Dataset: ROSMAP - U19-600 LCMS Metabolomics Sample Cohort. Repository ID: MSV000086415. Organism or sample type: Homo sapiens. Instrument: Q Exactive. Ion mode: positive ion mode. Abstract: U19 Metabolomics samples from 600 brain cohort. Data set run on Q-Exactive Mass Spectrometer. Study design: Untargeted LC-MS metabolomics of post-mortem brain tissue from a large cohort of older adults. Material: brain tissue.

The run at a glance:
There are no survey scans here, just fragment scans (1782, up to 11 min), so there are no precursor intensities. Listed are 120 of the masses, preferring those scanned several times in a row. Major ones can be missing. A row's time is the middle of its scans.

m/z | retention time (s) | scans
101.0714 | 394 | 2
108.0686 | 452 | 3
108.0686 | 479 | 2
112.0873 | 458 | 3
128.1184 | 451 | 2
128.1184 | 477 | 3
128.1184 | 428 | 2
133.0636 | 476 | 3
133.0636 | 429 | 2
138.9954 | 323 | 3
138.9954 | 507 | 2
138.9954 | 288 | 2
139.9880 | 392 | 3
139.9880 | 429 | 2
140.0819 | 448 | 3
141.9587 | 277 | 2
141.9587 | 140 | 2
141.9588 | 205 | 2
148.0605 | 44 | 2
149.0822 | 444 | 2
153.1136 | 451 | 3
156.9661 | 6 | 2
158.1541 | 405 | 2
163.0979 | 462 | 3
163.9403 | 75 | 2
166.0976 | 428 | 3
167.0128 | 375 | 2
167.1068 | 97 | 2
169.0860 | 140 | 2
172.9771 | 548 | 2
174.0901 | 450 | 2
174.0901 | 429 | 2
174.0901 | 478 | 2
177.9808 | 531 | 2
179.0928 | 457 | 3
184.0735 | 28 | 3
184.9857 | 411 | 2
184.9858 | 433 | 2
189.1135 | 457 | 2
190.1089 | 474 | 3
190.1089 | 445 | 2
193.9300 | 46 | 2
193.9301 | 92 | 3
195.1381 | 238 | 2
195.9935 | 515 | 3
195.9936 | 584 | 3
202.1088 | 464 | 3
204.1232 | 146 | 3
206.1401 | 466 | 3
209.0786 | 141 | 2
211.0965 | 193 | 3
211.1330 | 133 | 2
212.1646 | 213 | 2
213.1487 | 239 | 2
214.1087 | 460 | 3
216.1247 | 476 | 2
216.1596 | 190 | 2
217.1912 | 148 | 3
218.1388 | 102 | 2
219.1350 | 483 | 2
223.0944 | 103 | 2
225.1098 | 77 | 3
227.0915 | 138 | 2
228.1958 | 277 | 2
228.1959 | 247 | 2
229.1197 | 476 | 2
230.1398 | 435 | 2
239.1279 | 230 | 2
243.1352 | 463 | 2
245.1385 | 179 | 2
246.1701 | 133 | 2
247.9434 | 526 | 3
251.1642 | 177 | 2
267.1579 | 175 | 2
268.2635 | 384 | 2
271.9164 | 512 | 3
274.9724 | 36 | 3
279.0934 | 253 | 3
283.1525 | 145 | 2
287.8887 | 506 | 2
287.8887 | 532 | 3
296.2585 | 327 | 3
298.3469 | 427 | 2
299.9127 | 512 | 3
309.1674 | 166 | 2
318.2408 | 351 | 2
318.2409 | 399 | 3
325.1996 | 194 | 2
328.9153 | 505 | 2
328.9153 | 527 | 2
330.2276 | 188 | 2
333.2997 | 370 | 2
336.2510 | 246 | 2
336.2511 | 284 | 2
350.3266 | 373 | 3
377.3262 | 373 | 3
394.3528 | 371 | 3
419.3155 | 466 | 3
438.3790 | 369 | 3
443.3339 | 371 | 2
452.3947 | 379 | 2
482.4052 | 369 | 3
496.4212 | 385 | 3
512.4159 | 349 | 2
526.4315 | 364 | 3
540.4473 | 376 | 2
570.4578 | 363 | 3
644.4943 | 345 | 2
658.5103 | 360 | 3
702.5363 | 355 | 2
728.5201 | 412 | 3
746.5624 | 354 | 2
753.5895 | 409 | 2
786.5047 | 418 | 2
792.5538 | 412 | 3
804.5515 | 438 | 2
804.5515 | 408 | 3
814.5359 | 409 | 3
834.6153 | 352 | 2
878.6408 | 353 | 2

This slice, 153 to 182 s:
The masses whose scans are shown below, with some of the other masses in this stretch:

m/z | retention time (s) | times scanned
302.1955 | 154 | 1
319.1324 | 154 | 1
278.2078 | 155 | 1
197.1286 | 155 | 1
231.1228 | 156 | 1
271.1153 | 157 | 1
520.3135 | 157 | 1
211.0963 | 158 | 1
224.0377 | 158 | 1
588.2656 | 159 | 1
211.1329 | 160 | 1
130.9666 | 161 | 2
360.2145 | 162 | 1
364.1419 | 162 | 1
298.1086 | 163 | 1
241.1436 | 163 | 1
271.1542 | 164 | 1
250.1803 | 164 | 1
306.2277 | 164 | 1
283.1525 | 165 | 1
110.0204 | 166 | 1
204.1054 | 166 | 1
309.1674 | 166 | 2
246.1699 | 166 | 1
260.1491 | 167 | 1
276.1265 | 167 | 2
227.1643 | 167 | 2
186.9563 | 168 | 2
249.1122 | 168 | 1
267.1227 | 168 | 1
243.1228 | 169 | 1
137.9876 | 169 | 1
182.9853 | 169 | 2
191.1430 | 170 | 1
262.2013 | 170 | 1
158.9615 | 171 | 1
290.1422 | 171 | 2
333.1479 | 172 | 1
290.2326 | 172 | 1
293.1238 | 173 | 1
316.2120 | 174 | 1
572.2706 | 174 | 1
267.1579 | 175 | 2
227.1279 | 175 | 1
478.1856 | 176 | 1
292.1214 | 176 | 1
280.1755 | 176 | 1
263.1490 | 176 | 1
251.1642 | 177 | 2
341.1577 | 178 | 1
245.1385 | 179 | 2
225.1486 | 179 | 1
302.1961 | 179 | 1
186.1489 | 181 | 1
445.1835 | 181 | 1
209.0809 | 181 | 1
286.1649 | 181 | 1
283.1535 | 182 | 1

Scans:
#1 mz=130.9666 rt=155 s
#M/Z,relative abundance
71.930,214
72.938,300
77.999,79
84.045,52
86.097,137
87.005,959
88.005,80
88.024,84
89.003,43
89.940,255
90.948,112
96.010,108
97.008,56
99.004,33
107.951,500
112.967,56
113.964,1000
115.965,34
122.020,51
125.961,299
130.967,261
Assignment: Probably not a sample metabolite as such: iron adduct ion, FeC2H5NO2+. (p = 0.97)

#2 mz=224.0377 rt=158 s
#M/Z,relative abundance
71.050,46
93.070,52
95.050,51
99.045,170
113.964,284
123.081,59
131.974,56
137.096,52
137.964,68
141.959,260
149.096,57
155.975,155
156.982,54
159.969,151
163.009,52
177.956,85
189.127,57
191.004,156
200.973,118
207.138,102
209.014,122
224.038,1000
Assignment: Tentative composition C10H10NO3S+. (p = 0.50)

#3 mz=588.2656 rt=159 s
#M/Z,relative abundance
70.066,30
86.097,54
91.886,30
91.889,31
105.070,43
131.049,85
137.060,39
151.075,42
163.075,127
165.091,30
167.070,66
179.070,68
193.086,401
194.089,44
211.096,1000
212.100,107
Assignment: [M+NH4]+ of C27H38O13; a weak lead is COc1cc(C(O)C(CO)Oc2c(OC)cc(CCCO)cc2OC)ccc1OC1OC(CO)C(O)C(O)C1O or something close to it. (p = 0.52) Class: Lignan glycosides.

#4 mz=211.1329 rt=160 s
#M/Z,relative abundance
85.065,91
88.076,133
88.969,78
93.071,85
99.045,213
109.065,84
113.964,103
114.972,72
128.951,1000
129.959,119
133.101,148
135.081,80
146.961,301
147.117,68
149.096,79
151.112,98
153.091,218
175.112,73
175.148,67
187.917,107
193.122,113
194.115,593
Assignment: The ion is C12H19O3+. This scan alone may not settle the call. Much of the strong signal is not assigned to this ion.

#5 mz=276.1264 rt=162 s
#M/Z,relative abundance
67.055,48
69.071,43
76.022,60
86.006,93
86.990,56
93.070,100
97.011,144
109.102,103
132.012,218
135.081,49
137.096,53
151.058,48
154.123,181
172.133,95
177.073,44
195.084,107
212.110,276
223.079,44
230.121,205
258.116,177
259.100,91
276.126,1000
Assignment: [M+H]+ of C12H21NO4S; best candidate, uncertain: 2-(7-carboxyheptyl)-1,3-thiazolidine-4-carboxylic acid, O=C(O)CCCCCCCC1NC(C(=O)O)CS1. (p = 0.68). Class: Carboxylic acids and derivatives.
Structure candidates for C12H21NO4S [M+H]+, most likely first:
2-(7-carboxyheptyl)-1,3-thiazolidine-4-carboxylic acid, O=C(O)CCCCCCCC1NC(C(=O)O)CS1 68%
none of these 32%

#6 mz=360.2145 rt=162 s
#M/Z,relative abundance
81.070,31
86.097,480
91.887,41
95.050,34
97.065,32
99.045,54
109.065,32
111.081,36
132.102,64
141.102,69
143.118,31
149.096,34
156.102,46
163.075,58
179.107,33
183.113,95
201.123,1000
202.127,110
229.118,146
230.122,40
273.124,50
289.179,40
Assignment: Likely formula C16H29N3O6 ([M+H]+, ion C16H30N3O6+). (p = 0.95). Class: Polypeptides.
Structure candidates for C16H29N3O6 [M+H]+, most likely first:
Asp-Ile-Ile, CCC(C)C(NC(=O)C(NC(=O)C(N)CC(=O)O)C(C)CC)C(=O)O 11%
Asp-Leu-Ile, CCC(C)C(NC(=O)C(CC(C)C)NC(=O)C(N)CC(=O)O)C(=O)O 8%
Asp-Leu-Leu, CC(C)CC(NC(=O)C(CC(C)C)NC(=O)C(N)CC(=O)O)C(=O)O 7%
Asp-Ile-Leu, CCC(C)C(NC(=O)C(N)CC(=O)O)C(=O)NC(CC(C)C)C(=O)O 7%
none of these 67%

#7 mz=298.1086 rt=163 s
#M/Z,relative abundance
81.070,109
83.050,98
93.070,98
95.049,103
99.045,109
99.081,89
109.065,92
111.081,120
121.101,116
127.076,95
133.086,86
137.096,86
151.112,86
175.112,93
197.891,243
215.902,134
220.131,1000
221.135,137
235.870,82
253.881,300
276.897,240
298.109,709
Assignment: Appears at about the same time as scan 5, and the two masses fit one molecule, C12H21NO4S, as [M+H]+ there and [M+Na]+ here. [M+Na]+ of C12H21NO4S; best candidate, uncertain: 2-(7-carboxyheptyl)-1,3-thiazolidine-4-carboxylic acid, O=C(O)CCCCCCCC1NC(C(=O)O)CS1. (p = 0.51) Class: Carboxylic acids and derivatives. Another ion of the same compound would help confirm this.

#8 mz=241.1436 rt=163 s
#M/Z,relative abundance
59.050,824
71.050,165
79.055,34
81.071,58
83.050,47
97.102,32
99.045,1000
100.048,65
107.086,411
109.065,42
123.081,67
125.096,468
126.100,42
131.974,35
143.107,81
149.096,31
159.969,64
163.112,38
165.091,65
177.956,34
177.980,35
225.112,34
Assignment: Likely formula C13H20O4 ([M+H]+, ion C13H21O4+). (p = 0.86).
Structure candidates for C13H20O4 [M+H]+, most likely first:
6,6-dimethylundecane-2,5,7,10-tetrone, CC(=O)CCC(=O)C(C)(C)C(=O)CCC(C)=O (in silico) 13%
tridecane-2,5,9,12-tetrone, CC(=O)CCC(=O)CCCC(=O)CCC(C)=O 8%
CC12CCC3(OO1)C(C)(C)CCC(=O)C3(C)O2 3%
none of these 76%

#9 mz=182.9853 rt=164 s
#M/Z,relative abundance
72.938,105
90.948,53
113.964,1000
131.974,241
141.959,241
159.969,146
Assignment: Likely inorganic or metal-containing ion. (p = 0.80)

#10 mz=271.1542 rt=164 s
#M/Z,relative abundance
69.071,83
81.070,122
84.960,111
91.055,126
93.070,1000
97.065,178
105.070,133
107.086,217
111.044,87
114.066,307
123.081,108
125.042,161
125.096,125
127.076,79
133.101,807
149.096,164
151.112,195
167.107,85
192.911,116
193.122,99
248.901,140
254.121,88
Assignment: Likely formula C14H22O5 ([M+H]+, ion C14H23O5+). (p = 0.87)

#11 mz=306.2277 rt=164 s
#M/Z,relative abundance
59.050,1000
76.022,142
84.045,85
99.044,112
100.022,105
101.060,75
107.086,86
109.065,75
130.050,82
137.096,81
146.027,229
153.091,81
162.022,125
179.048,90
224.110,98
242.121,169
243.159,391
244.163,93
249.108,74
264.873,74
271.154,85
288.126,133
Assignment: Tentative composition C15H32NO5+. This scan alone may not settle the call. (p = 0.83)

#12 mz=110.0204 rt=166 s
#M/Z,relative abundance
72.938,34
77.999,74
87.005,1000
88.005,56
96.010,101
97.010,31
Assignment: Likely inorganic or metal-containing ion. This scan alone may not settle the call. (p = 0.89)

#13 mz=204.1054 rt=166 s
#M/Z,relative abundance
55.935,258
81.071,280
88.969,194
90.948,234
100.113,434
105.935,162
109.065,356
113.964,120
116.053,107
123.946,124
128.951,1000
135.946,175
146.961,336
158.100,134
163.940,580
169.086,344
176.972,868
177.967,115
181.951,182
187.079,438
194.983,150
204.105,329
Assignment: The ion is C9H18NO2S+. This scan alone may not settle the call. Much of the strong signal is not assigned to this ion.

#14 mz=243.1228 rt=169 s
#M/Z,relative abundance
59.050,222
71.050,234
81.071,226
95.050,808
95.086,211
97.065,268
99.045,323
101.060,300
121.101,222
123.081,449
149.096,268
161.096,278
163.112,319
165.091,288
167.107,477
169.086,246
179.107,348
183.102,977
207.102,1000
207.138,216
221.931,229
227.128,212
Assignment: Likely formula C12H18O5 ([M+H]+, ion C12H19O5+). (p = 0.86)

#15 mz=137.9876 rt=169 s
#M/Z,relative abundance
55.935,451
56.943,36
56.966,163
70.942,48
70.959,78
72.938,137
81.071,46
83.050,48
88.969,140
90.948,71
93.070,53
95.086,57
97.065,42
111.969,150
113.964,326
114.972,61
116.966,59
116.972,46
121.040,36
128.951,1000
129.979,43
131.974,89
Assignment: Likely inorganic or metal-containing ion. (p = 0.80)

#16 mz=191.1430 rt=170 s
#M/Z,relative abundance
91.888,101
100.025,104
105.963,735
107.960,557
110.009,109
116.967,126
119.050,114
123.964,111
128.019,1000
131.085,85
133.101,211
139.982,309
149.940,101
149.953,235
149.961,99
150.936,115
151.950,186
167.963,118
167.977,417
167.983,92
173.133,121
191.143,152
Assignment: Tentative composition C13H19O+. Much of the strong signal is not assigned to this ion.

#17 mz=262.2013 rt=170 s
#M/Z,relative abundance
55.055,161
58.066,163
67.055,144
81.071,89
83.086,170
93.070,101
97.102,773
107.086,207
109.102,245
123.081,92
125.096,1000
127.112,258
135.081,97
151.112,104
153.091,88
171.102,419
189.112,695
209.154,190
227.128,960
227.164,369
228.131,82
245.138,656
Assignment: Tentative composition C13H28NO4+. (p = 0.55)

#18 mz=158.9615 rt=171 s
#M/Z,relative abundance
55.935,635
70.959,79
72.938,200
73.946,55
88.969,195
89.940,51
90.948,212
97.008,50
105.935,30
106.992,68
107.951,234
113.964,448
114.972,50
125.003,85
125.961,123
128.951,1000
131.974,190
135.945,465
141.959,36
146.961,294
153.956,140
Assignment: Likely salt cluster ion. (p = 0.80)

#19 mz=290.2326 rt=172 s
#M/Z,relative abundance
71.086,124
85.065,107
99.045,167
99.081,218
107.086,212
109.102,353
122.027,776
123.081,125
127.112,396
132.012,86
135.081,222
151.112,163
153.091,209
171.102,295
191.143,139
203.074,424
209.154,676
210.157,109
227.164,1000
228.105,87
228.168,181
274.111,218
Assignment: Likely formula C15H28O4 ([M+NH4]+, ion C15H32NO4+). (p = 0.83)

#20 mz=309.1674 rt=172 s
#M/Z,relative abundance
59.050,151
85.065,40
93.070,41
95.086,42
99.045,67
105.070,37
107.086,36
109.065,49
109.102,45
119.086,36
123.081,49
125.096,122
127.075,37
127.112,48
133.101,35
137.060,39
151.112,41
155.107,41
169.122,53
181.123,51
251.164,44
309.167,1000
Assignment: Tentative composition C15H26NaO5+. Another ion of the same compound would help confirm this. (p = 0.52)

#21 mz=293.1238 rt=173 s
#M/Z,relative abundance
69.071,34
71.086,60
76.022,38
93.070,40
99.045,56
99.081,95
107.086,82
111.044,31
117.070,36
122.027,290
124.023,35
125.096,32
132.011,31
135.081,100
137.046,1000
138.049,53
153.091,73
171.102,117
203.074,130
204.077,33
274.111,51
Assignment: Tentative formulas, best first: C13H25O3S2+ 0.56. The first would be C13H24O3S2 as [M+H]+. Fragments with one fitting formula: 99.081 C6H11O+, 99.045 C5H7O2+, 71.086 C5H11+.

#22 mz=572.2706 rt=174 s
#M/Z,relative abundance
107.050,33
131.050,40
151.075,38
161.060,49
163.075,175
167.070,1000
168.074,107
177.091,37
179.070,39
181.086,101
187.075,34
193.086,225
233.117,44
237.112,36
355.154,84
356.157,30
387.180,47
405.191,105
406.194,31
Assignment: [M+NH4]+ of C27H38O12; a weak lead is Ssioriside, COc1cc(CC(CO)C(COC2OCC(O)C(O)C2O)Cc2cc(OC)c(O)c(OC)c2)cc(OC)c1O or something close to it. (p = 0.69) Class: Lignan glycosides.

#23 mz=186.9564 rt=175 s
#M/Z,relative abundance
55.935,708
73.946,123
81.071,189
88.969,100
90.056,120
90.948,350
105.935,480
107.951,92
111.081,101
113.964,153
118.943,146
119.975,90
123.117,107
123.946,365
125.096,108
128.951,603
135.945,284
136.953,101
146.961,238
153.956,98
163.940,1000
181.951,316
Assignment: Likely inorganic or metal-containing ion. (p = 0.80)

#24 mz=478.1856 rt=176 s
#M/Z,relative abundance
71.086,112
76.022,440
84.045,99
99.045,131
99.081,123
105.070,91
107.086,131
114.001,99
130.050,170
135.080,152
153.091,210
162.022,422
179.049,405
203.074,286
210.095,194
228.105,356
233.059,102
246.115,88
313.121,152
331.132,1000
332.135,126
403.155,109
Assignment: Likely formula C19H31N3O9S ([M+H]+, ion C19H32N3O9S+). (p = 0.96).
Structure candidates for C19H31N3O9S [M+H]+, most likely first:
CCCCCC(=O)C(CC(=O)O)SCC(NC(=O)CCC(N)C(=O)O)C(=O)NCC(=O)O (in silico) 5%
NC(CCC(=O)NC(CSC1CC(=O)OC1CCCCCO)C(=O)NCC(=O)O)C(=O)O (in silico) 4%
CCCCCC(=O)CC(SCC(NC(=O)CCC(N)C(=O)O)C(=O)NCC(=O)O)C(=O)O (in silico) 3%
none of these 88%

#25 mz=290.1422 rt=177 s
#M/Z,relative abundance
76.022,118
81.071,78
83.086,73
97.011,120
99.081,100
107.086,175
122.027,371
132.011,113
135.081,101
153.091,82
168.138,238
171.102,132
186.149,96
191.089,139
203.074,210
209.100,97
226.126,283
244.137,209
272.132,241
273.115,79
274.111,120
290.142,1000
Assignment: Likely formula C13H23NO4S ([M+H]+, ion C13H24NO4S+). (p = 0.82).
Structure candidates for C13H23NO4S [M+H]+, most likely first:
O=C(O)CCCCCCCCC1NC(C(=O)O)CS1 (in silico) 15%
CC(=O)CCCCCCCC(=O)NC(CS)C(=O)O (in silico) 3%
O=C(O)CCCCCCC=CCNC(CS)C(=O)O (in silico) 3%
none of these 79%

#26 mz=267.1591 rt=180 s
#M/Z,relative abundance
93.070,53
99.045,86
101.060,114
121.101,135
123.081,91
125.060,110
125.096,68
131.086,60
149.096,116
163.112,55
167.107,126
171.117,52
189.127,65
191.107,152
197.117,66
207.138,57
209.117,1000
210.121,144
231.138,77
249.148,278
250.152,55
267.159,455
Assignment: Likely formula C15H22O4 ([M+H]+, ion C15H23O4+). (p = 0.82)

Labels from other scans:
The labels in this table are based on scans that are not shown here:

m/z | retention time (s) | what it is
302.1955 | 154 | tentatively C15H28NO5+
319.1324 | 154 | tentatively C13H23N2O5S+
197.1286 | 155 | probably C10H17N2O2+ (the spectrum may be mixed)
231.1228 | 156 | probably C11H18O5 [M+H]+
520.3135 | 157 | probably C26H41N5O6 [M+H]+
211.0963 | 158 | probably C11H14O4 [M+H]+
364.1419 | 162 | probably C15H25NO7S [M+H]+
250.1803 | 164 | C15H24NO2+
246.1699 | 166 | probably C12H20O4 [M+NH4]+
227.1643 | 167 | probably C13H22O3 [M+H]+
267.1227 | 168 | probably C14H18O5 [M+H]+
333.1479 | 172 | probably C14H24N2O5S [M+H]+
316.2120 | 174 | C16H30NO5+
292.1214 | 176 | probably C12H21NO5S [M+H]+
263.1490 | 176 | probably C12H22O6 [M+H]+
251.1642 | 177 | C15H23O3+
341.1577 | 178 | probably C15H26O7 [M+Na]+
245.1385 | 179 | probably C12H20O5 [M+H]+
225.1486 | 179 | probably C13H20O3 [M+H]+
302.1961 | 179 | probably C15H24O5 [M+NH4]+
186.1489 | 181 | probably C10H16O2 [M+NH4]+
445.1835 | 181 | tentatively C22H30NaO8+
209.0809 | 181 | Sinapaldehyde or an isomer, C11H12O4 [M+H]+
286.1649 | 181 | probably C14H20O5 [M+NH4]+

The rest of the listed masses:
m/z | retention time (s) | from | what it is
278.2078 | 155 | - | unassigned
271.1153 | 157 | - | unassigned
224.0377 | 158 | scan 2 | tentatively C10H10NO3S+
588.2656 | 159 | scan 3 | tentatively COc1cc(C(O)C(CO)Oc2c(OC)cc(CCCO)cc2OC)ccc1OC1OC(CO)C(O)C(O)C1O or an isomer, C27H38O13 [M+NH4]+
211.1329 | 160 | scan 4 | probably C12H19O3+ (the spectrum may be mixed)
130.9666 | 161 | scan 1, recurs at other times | probably an iron adduct ion (perhaps background, or a peak's tail)
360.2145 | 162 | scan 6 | probably C16H29N3O6 [M+H]+
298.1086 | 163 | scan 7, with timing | probably [M+Na]+ of the molecule that gives 276.1265 (C12H21NO4S)
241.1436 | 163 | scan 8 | probably C13H20O4 [M+H]+
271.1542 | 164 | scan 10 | probably C14H22O5 [M+H]+
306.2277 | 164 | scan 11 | tentatively C15H32NO5+
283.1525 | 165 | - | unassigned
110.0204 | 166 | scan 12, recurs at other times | probably an inorganic or metal-containing ion (perhaps background, or a peak's tail)
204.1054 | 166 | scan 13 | probably C9H18NO2S+ (the spectrum may be mixed)
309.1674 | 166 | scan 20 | tentatively C15H26NaO5+
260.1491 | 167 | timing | probably [M+NH4]+ of the molecule that gives 243.1228 (C12H18O5)
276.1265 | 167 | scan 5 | tentatively 2-(7-carboxyheptyl)-1,3-thiazolidine-4-carboxylic acid, C12H21NO4S [M+H]+
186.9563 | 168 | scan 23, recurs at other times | probably an inorganic or metal-containing ion (perhaps background, or a peak's tail)
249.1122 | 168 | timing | probably [M+H-H2O]+ of the molecule that gives 267.1227 (C14H18O5)
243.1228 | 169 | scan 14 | probably C12H18O5 [M+H]+
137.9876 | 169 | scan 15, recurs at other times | probably an inorganic or metal-containing ion (perhaps background, or a peak's tail)
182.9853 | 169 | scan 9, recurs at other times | probably an inorganic or metal-containing ion (perhaps background, or a peak's tail)
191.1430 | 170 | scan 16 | tentatively C13H19O+ (the spectrum may be mixed)
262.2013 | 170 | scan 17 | tentatively C13H28NO4+
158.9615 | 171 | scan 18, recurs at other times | probably a salt cluster ion (perhaps background, or a peak's tail)
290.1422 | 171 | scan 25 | probably C13H23NO4S [M+H]+
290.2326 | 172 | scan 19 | probably C15H28O4 [M+NH4]+
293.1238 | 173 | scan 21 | unassigned
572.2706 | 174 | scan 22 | tentatively Ssioriside or an isomer, C27H38O12 [M+NH4]+
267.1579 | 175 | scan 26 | probably C15H22O4 [M+H]+
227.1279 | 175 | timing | probably [M+H-2H2O]+ of the molecule that gives 263.1490 (C12H22O6)
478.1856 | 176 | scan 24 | probably C19H31N3O9S [M+H]+
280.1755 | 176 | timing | probably [M+NH4]+ of the molecule that gives 263.1490 (C12H22O6)
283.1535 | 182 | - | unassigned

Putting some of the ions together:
- At 167 s, 2 masses probably come from one molecule, tentatively 2-(7-carboxyheptyl)-1,3-thiazolidine-4-carboxylic acid (C12H21NO4S): 276.1265 [M+H]+ and 298.1086 [M+Na]+.
- At 168 s, 2 masses probably come from one molecule, C14H18O5: 267.1227 [M+H]+ and 249.1122 [M+H-H2O]+.
- At 169 s, 2 masses probably come from one molecule, C12H18O5: 243.1228 [M+H]+ and 260.1491 [M+NH4]+.
- At 176 s, 3 masses probably come from one molecule, C12H22O6: 263.1490 [M+H]+, 280.1755 [M+NH4]+ and 227.1279 [M+H-2H2O]+.